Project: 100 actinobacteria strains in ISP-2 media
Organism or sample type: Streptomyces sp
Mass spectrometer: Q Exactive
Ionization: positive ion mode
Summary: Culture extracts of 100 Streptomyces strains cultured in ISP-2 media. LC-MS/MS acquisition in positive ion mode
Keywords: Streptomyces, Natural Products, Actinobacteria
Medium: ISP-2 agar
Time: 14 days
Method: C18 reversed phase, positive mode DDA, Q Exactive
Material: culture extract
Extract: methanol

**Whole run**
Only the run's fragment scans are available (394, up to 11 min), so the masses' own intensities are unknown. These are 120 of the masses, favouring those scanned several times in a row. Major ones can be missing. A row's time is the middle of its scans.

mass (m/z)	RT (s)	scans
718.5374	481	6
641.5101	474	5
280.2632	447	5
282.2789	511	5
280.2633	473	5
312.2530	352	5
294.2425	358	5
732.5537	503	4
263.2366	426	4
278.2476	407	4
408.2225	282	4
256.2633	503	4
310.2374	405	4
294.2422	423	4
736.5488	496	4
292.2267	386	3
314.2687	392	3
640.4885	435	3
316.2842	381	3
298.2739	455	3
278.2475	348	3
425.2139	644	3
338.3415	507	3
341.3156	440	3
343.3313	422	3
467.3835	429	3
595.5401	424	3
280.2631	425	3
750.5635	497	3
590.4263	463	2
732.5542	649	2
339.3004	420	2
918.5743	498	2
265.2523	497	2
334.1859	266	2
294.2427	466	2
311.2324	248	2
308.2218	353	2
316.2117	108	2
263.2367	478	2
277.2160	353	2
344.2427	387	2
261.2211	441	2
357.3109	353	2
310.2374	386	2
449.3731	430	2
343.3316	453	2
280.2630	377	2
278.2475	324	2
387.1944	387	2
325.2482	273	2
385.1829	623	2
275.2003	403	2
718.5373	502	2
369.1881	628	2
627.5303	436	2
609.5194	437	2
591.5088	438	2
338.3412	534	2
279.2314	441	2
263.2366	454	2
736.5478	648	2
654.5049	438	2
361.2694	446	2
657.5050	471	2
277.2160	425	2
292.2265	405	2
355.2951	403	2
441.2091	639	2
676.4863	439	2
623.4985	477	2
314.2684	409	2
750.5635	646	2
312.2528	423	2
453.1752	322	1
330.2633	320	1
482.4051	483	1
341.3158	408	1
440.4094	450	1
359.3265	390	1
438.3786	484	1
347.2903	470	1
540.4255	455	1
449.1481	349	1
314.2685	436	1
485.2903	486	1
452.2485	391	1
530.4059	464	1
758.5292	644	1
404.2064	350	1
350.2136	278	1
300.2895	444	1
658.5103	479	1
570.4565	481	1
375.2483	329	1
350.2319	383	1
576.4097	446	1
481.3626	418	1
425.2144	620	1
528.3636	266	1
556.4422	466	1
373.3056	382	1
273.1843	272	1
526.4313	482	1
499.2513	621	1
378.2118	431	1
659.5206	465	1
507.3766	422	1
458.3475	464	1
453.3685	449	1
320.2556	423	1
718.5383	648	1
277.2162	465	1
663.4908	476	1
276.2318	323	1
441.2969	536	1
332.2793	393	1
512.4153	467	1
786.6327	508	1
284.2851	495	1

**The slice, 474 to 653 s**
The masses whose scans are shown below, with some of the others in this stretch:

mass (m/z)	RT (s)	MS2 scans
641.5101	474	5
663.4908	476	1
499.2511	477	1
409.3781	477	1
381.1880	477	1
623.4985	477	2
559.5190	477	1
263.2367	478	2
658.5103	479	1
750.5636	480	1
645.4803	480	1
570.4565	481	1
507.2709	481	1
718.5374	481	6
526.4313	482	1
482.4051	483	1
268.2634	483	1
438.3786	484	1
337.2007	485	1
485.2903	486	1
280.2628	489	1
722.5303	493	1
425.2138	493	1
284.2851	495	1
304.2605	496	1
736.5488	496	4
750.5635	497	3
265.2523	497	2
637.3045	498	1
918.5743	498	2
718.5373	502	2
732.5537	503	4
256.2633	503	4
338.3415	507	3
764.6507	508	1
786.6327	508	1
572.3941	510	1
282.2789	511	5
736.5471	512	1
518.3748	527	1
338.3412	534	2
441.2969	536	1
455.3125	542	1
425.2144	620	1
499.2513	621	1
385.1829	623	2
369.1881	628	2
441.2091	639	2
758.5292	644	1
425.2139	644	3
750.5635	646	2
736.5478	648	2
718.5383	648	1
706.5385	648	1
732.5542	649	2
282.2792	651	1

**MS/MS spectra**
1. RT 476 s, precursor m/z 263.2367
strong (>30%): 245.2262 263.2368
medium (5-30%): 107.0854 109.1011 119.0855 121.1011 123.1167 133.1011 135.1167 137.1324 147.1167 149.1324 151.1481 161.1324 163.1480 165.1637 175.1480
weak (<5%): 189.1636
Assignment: Ion formula C18H31O+; adduct and structure open. Another ion of the same compound would help confirm this.
Peak assignments:
263.2368 C18H31O+ (precursor)
245.2262 C18H29+ loss of H2O
189.1636 C14H21+ loss of C4H10O
175.1480 C13H19+ loss of C5H12O
165.1637 C12H21+ loss of C6H10O
163.1480 C12H19+
161.1324 C12H17+
151.1481 C11H19+
149.1324 C11H17+
147.1167 C11H15+
137.1324 C10H17+
119.0855 C9H11+
109.1011 C8H13+
107.0854 C8H11+

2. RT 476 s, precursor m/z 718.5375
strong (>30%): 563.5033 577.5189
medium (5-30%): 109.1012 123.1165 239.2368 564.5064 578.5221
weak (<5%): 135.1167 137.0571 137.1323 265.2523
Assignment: Fragments are those of a phosphatidylethanolamine. Mass fits PE 34:1, C39H76NO8P, as [M+H]+.
Peak assignments:
577.5189 C37H69O4+
563.5033 C36H67O4+
265.2523 C18H33O+
239.2368 C16H31O+
137.1323 C10H17+
109.1012 C8H13+

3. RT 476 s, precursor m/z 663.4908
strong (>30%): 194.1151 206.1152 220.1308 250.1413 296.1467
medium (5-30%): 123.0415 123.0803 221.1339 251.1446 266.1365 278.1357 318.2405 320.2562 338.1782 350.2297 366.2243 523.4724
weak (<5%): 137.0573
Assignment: Tentative composition C36H68N2NaO7+.
Peak assignments:
366.2243 C18H33NNaO5+
350.2297 C18H33NNaO4+
320.2562 C18H35NNaO2+
318.2405 C18H33NNaO2+
296.1467 C13H23NNaO5+
278.1357 C13H21NNaO4+
266.1365 C12H21NNaO4+
250.1413 C12H21NNaO3+
220.1308 C11H19NNaO2+
206.1152 C10H17NNaO2+
194.1151 C9H17NNaO2+
137.0573 C6H10NaO2+
123.0415 C5H8NaO2+

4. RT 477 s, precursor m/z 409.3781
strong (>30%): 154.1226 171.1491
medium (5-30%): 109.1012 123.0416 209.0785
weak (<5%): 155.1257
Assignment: Ion C25H49N2O2+, likely [M+H]+ of C25H48N2O2; structure open.
Peak assignments:
171.1491 C9H19N2O+
154.1226 C9H16NO+
109.1012 C8H13+

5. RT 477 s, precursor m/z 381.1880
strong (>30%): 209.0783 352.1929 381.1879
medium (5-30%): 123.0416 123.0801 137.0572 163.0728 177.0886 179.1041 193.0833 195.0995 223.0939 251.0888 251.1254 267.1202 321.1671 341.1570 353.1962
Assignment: Ion C18H30NaO7+, likely [M+Na]+ of C18H30O7; structure open.
Peak assignments:
381.1879 C18H30NaO7+ (precursor)
341.1570 C15H26NaO7+ loss of C3H4
321.1671 C16H26NaO5+ loss of C2H4O2
267.1202 C12H20NaO5+
251.1254 C12H20NaO4+
251.0888 C11H16NaO5+
223.0939 C10H16NaO4+
209.0783 C9H14NaO4+
195.0995 C9H16NaO3+
193.0833 C9H14NaO3+
179.1041 C9H16NaO2+
177.0886 C9H14NaO2+
163.0728 C8H12NaO2+
137.0572 C6H10NaO2+
123.0416 C5H8NaO2+

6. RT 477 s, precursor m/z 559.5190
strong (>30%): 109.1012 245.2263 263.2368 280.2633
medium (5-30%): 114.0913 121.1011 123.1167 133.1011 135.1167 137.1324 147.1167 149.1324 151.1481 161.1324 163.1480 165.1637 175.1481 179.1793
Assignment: Ion formula C36H67N2O2+; adduct and structure open.
Peak assignments:
280.2633 C18H34NO+
263.2368 C18H31O+
245.2263 C18H29+
179.1793 C13H23+
175.1481 C13H19+
165.1637 C12H21+
163.1480 C12H19+
161.1324 C12H17+
151.1481 C11H19+
149.1324 C11H17+
147.1167 C11H15+
137.1324 C10H17+
114.0913 C6H12NO+
109.1012 C8H13+

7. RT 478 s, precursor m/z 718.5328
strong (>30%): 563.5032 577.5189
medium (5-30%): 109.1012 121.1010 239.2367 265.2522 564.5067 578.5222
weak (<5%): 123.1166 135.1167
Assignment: Ion formula C39H77NO8P+; adduct and structure open. Class: Glycerophospholipids.
Peak assignments:
577.5189 C37H69O4+
563.5032 C36H67O4+
265.2522 C18H33O+
239.2367 C16H31O+
109.1012 C8H13+

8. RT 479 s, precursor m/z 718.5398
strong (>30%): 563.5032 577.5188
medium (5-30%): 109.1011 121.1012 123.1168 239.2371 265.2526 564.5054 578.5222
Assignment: Fragments are those of a phosphatidylethanolamine. Mass fits PE 34:1, C39H76NO8P, as [M+H]+.
Peak assignments:
577.5188 C37H69O4+
563.5032 C36H67O4+
265.2526 C18H33O+
239.2371 C16H31O+
109.1011 C8H13+

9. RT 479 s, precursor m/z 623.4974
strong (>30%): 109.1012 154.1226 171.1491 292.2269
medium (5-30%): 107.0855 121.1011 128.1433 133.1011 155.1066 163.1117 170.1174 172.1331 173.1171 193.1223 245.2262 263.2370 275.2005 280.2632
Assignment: Tentative composition C36H67N2O6+.
Peak assignments:
292.2269 C18H30NO2+
280.2632 C18H34NO+
275.2005 C18H27O2+
263.2370 C18H31O+
245.2262 C18H29+
193.1223 C12H17O2+
173.1171 C9H17O3+
172.1331 C9H18NO2+
171.1491 C9H19N2O+
170.1174 C9H16NO2+
163.1117 C11H15O+
155.1066 C9H15O2+
154.1226 C9H16NO+
128.1433 C8H18N+
109.1012 C8H13+
107.0855 C8H11+

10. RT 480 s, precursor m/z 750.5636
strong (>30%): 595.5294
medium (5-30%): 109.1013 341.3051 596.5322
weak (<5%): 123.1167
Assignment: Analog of PC 30:0; mass difference +44.0262, +C2H4O. (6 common, 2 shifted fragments) So [M+H]+ of C40H80NO9P. The scaffold is a hypothesis.
Peak assignments:
595.5294 C37H71O5+
109.1013 C8H13+

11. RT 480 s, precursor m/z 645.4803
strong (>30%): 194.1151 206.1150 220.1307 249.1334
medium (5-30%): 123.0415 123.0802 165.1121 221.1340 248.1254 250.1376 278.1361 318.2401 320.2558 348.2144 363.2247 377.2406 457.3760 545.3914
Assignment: Ion C36H66N2NaO6+, likely [M+Na]+ of C36H66N2O6; structure open.
Peak assignments:
545.3914 C30H54N2NaO5+
457.3760 C27H50N2NaO2+
377.2406 C19H34N2NaO4+
363.2247 C18H32N2NaO4+
348.2144 C18H31NNaO4+
320.2558 C18H35NNaO2+
318.2401 C18H33NNaO2+
278.1361 C13H21NNaO4+
249.1334 C11H21O6+
248.1254 C12H19NNaO3+
220.1307 C11H19NNaO2+
206.1150 C10H17NNaO2+
194.1151 C9H17NNaO2+
165.1121 C7H17O4+
123.0415 C5H8NaO2+

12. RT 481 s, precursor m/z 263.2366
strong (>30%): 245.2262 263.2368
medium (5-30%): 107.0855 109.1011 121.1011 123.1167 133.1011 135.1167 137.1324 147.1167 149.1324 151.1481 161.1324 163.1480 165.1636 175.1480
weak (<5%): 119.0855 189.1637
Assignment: Ion formula C18H31O+; adduct and structure open. Another ion of the same compound would help confirm this.
Peak assignments:
263.2368 C18H31O+ (precursor)
245.2262 C18H29+ loss of H2O
189.1637 C14H21+ loss of C4H10O
175.1480 C13H19+ loss of C5H12O
165.1636 C12H21+ loss of C6H10O
163.1480 C12H19+
161.1324 C12H17+
151.1481 C11H19+
149.1324 C11H17+
147.1167 C11H15+
137.1324 C10H17+
119.0855 C9H11+
109.1011 C8H13+
107.0855 C8H11+

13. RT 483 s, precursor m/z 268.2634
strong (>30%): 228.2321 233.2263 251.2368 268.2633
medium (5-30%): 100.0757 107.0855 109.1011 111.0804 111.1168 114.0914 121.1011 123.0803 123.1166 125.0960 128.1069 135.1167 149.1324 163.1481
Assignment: Tentatively the lipid FA 17:1 amide (C17H33NO, [M+H]+).
Peak assignments:
268.2633 C17H34NO+ (precursor)
251.2368 C17H31O+ loss of NH3
233.2263 C17H29+ loss of H2O + NH3
228.2321 C14H30NO+ loss of C3H4
128.1069 C7H14NO+
125.0960 C8H13O+
114.0914 C6H12NO+
111.1168 C8H15+
111.0804 C7H11O+
109.1011 C8H13+
107.0855 C8H11+
100.0757 C5H10NO+

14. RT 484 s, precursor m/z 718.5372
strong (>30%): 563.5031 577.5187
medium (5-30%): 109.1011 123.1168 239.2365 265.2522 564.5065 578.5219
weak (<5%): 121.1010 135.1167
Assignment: PE 34:1, C39H76NO8P, [M+H]+; phosphatidylethanolamine by its class-specific fragments.
Peak assignments:
577.5187 C37H69O4+
563.5031 C36H67O4+
265.2522 C18H33O+
239.2365 C16H31O+
109.1011 C8H13+

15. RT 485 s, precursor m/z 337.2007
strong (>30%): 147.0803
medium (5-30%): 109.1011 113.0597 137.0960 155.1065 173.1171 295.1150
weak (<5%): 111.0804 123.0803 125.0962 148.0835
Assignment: Candidate ion formulas, none certain: C19H29O5+ 0.62. Assuming C19H29O5+: fragment formulas: 173.1171 C9H17O3+, 155.1065 C9H15O2+, 147.0803 C10H11O+, 125.0962 C8H13O+, 113.0597 C6H9O2+, 111.0804 C7H11O+, 109.1011 C8H13+.

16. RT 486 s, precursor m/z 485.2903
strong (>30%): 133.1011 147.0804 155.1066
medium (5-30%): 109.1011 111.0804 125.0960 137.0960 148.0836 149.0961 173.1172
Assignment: Tentatively CCCc1ccc(C2OC(C(O)CO)C3OC(c4ccc(CCC)cc4)OC(CCC)C3O2)cc1 or a related isomer (C29H40O6, [M+H]+).
Peak assignments:
173.1172 C9H17O3+
155.1066 C9H15O2+
149.0961 C10H13O+
147.0804 C10H11O+
125.0960 C8H13O+
111.0804 C7H11O+
109.1011 C8H13+
Structure candidates for C29H40O6 [M+H]+, most likely first:
CCCc1ccc(C2OC(C(O)CO)C3OC(c4ccc(CCC)cc4)OC(CCC)C3O2)cc1 0.47
none of these 0.53

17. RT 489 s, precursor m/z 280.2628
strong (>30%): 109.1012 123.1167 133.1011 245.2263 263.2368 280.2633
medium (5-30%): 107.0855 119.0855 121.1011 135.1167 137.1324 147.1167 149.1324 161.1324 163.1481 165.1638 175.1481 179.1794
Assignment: Tentatively the lipid FA 18:2 amide (C18H33NO, [M+H]+).
Peak assignments:
280.2633 C18H34NO+ (precursor)
263.2368 C18H31O+ loss of NH3
245.2263 C18H29+ loss of H2O + NH3
179.1794 C13H23+
165.1638 C12H21+
163.1481 C12H19+
149.1324 C11H17+
147.1167 C11H15+
137.1324 C10H17+
119.0855 C9H11+
109.1012 C8H13+
107.0855 C8H11+

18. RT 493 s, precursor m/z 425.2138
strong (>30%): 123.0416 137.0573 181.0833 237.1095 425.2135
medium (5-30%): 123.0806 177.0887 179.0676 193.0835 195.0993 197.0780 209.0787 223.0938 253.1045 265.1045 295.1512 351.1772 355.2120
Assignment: Ion C20H34NaO8+, likely [M+Na]+ of C20H34O8; structure open.
Peak assignments:
425.2135 C20H34NaO8+ (precursor)
355.2120 C19H31O6+ loss of CH3NaO2
351.1772 C17H28NaO6+ loss of C3H6O2
295.1512 C14H24NaO5+
265.1045 C12H18NaO5+
253.1045 C11H18NaO5+
237.1095 C11H18NaO4+
223.0938 C10H16NaO4+
209.0787 C9H14NaO4+
197.0780 C8H14NaO4+
195.0993 C9H16NaO3+
193.0835 C9H14NaO3+
181.0833 C8H14NaO3+
179.0676 C8H12NaO3+
177.0887 C9H14NaO2+
137.0573 C6H10NaO2+
123.0416 C5H8NaO2+

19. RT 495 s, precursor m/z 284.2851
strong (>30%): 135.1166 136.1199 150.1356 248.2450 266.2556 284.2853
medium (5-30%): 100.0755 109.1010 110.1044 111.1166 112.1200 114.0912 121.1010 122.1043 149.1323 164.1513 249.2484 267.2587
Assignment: Not annotated.

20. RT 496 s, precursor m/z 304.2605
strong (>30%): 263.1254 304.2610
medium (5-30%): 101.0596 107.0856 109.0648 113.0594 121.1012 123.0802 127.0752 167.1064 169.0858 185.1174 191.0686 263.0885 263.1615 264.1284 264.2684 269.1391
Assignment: Ion formula C18H35NNaO+; adduct and structure open. Another ion of the same compound would help confirm this. Some main peaks are unassigned, so the spectrum may be mixed.

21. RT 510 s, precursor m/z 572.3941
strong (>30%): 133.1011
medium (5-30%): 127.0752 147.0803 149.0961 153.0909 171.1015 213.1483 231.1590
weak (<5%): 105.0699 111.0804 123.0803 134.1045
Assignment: Ion C34H54NO6+, likely [M+NH4]+ of C34H50O6; structure open.
Peak assignments:
231.1590 C12H23O4+
213.1483 C12H21O3+
171.1015 C9H15O3+
153.0909 C9H13O2+
149.0961 C10H13O+
147.0803 C10H11O+
127.0752 C7H11O2+
111.0804 C7H11O+
105.0699 C8H9+

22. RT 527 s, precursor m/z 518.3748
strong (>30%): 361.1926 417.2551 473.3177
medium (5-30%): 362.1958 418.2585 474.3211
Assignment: Precursor loses C2H7N to 473.3177. Candidate ion formulas, none certain: C31H53NO3P+ 0.08.

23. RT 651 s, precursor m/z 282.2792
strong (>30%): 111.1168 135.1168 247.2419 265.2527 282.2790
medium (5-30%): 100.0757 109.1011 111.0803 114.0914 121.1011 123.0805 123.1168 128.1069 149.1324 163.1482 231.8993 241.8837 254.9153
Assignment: Tentatively the lipid FA 18:1 amide (C18H35NO, [M+H]+).
Peak assignments:
282.2790 C18H36NO+ (precursor)
265.2527 C18H33O+ loss of NH3
247.2419 C18H31+ loss of H2O + NH3
149.1324 C11H17+
128.1069 C7H14NO+
114.0914 C6H12NO+
111.1168 C8H15+
111.0803 C7H11O+
109.1011 C8H13+
100.0757 C5H10NO+

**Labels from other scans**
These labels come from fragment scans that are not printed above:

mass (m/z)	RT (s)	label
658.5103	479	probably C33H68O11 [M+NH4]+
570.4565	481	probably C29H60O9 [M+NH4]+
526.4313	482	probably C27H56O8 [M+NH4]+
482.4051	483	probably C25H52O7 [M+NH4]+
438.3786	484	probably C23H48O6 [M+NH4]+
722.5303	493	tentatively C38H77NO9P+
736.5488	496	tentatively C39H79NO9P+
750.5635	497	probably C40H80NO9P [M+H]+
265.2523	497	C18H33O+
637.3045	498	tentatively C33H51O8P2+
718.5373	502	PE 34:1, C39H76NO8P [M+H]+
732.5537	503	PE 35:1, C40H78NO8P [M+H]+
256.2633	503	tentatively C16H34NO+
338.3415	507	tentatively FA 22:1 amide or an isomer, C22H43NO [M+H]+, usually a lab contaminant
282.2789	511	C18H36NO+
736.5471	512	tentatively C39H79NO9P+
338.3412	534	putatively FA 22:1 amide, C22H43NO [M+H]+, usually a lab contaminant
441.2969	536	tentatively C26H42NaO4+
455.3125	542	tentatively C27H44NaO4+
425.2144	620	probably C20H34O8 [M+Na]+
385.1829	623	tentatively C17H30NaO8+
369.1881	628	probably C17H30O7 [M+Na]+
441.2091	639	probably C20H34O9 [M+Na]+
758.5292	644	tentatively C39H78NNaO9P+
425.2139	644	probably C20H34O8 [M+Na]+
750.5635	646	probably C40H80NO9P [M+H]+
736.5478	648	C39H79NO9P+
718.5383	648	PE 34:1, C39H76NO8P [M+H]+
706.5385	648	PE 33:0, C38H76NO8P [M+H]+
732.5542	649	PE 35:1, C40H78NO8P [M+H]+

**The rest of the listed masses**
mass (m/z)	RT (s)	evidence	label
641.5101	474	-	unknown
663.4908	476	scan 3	tentatively C36H68N2NaO7+
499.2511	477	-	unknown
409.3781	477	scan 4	probably C25H48N2O2 [M+H]+
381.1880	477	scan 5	probably C18H30O7 [M+Na]+
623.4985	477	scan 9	tentatively C36H67N2O6+
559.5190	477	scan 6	C36H67N2O2+
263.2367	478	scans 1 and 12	probably C18H31O+
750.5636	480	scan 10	probably C40H80NO9P [M+H]+
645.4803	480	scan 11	probably C36H66N2O6 [M+Na]+
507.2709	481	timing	probably [M+Na]+ of the molecule that gives 485.2903 (C29H40O6)
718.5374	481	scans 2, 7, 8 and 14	PE 34:1, C39H76NO8P [M+H]+
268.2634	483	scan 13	tentatively FA 17:1 amide, C17H33NO [M+H]+
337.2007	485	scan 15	unknown
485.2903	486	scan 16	tentatively CCCc1ccc(C2OC(C(O)CO)C3OC(c4ccc(CCC)cc4)OC(CCC)C3O2)cc1 or an isomer, C29H40O6 [M+H]+
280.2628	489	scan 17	tentatively FA 18:2 amide, C18H33NO [M+H]+
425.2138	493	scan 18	probably C20H34O8 [M+Na]+
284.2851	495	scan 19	unknown
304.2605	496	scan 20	probably C18H35NNaO+ (the spectrum may be mixed)
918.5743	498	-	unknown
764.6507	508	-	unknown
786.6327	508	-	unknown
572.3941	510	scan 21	probably C34H50O6 [M+NH4]+
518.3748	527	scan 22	unknown
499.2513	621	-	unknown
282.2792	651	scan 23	tentatively FA 18:1 amide, C18H35NO [M+H]+, usually a lab contaminant

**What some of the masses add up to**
- At 486 s, 2 masses probably come from one molecule, tentatively CCCc1ccc(C2OC(C(O)CO)C3OC(c4ccc(CCC)cc4)OC(CCC)C3O2)cc1 or an isomer (C29H40O6): 485.2903 [M+H]+ and 507.2709 [M+Na]+.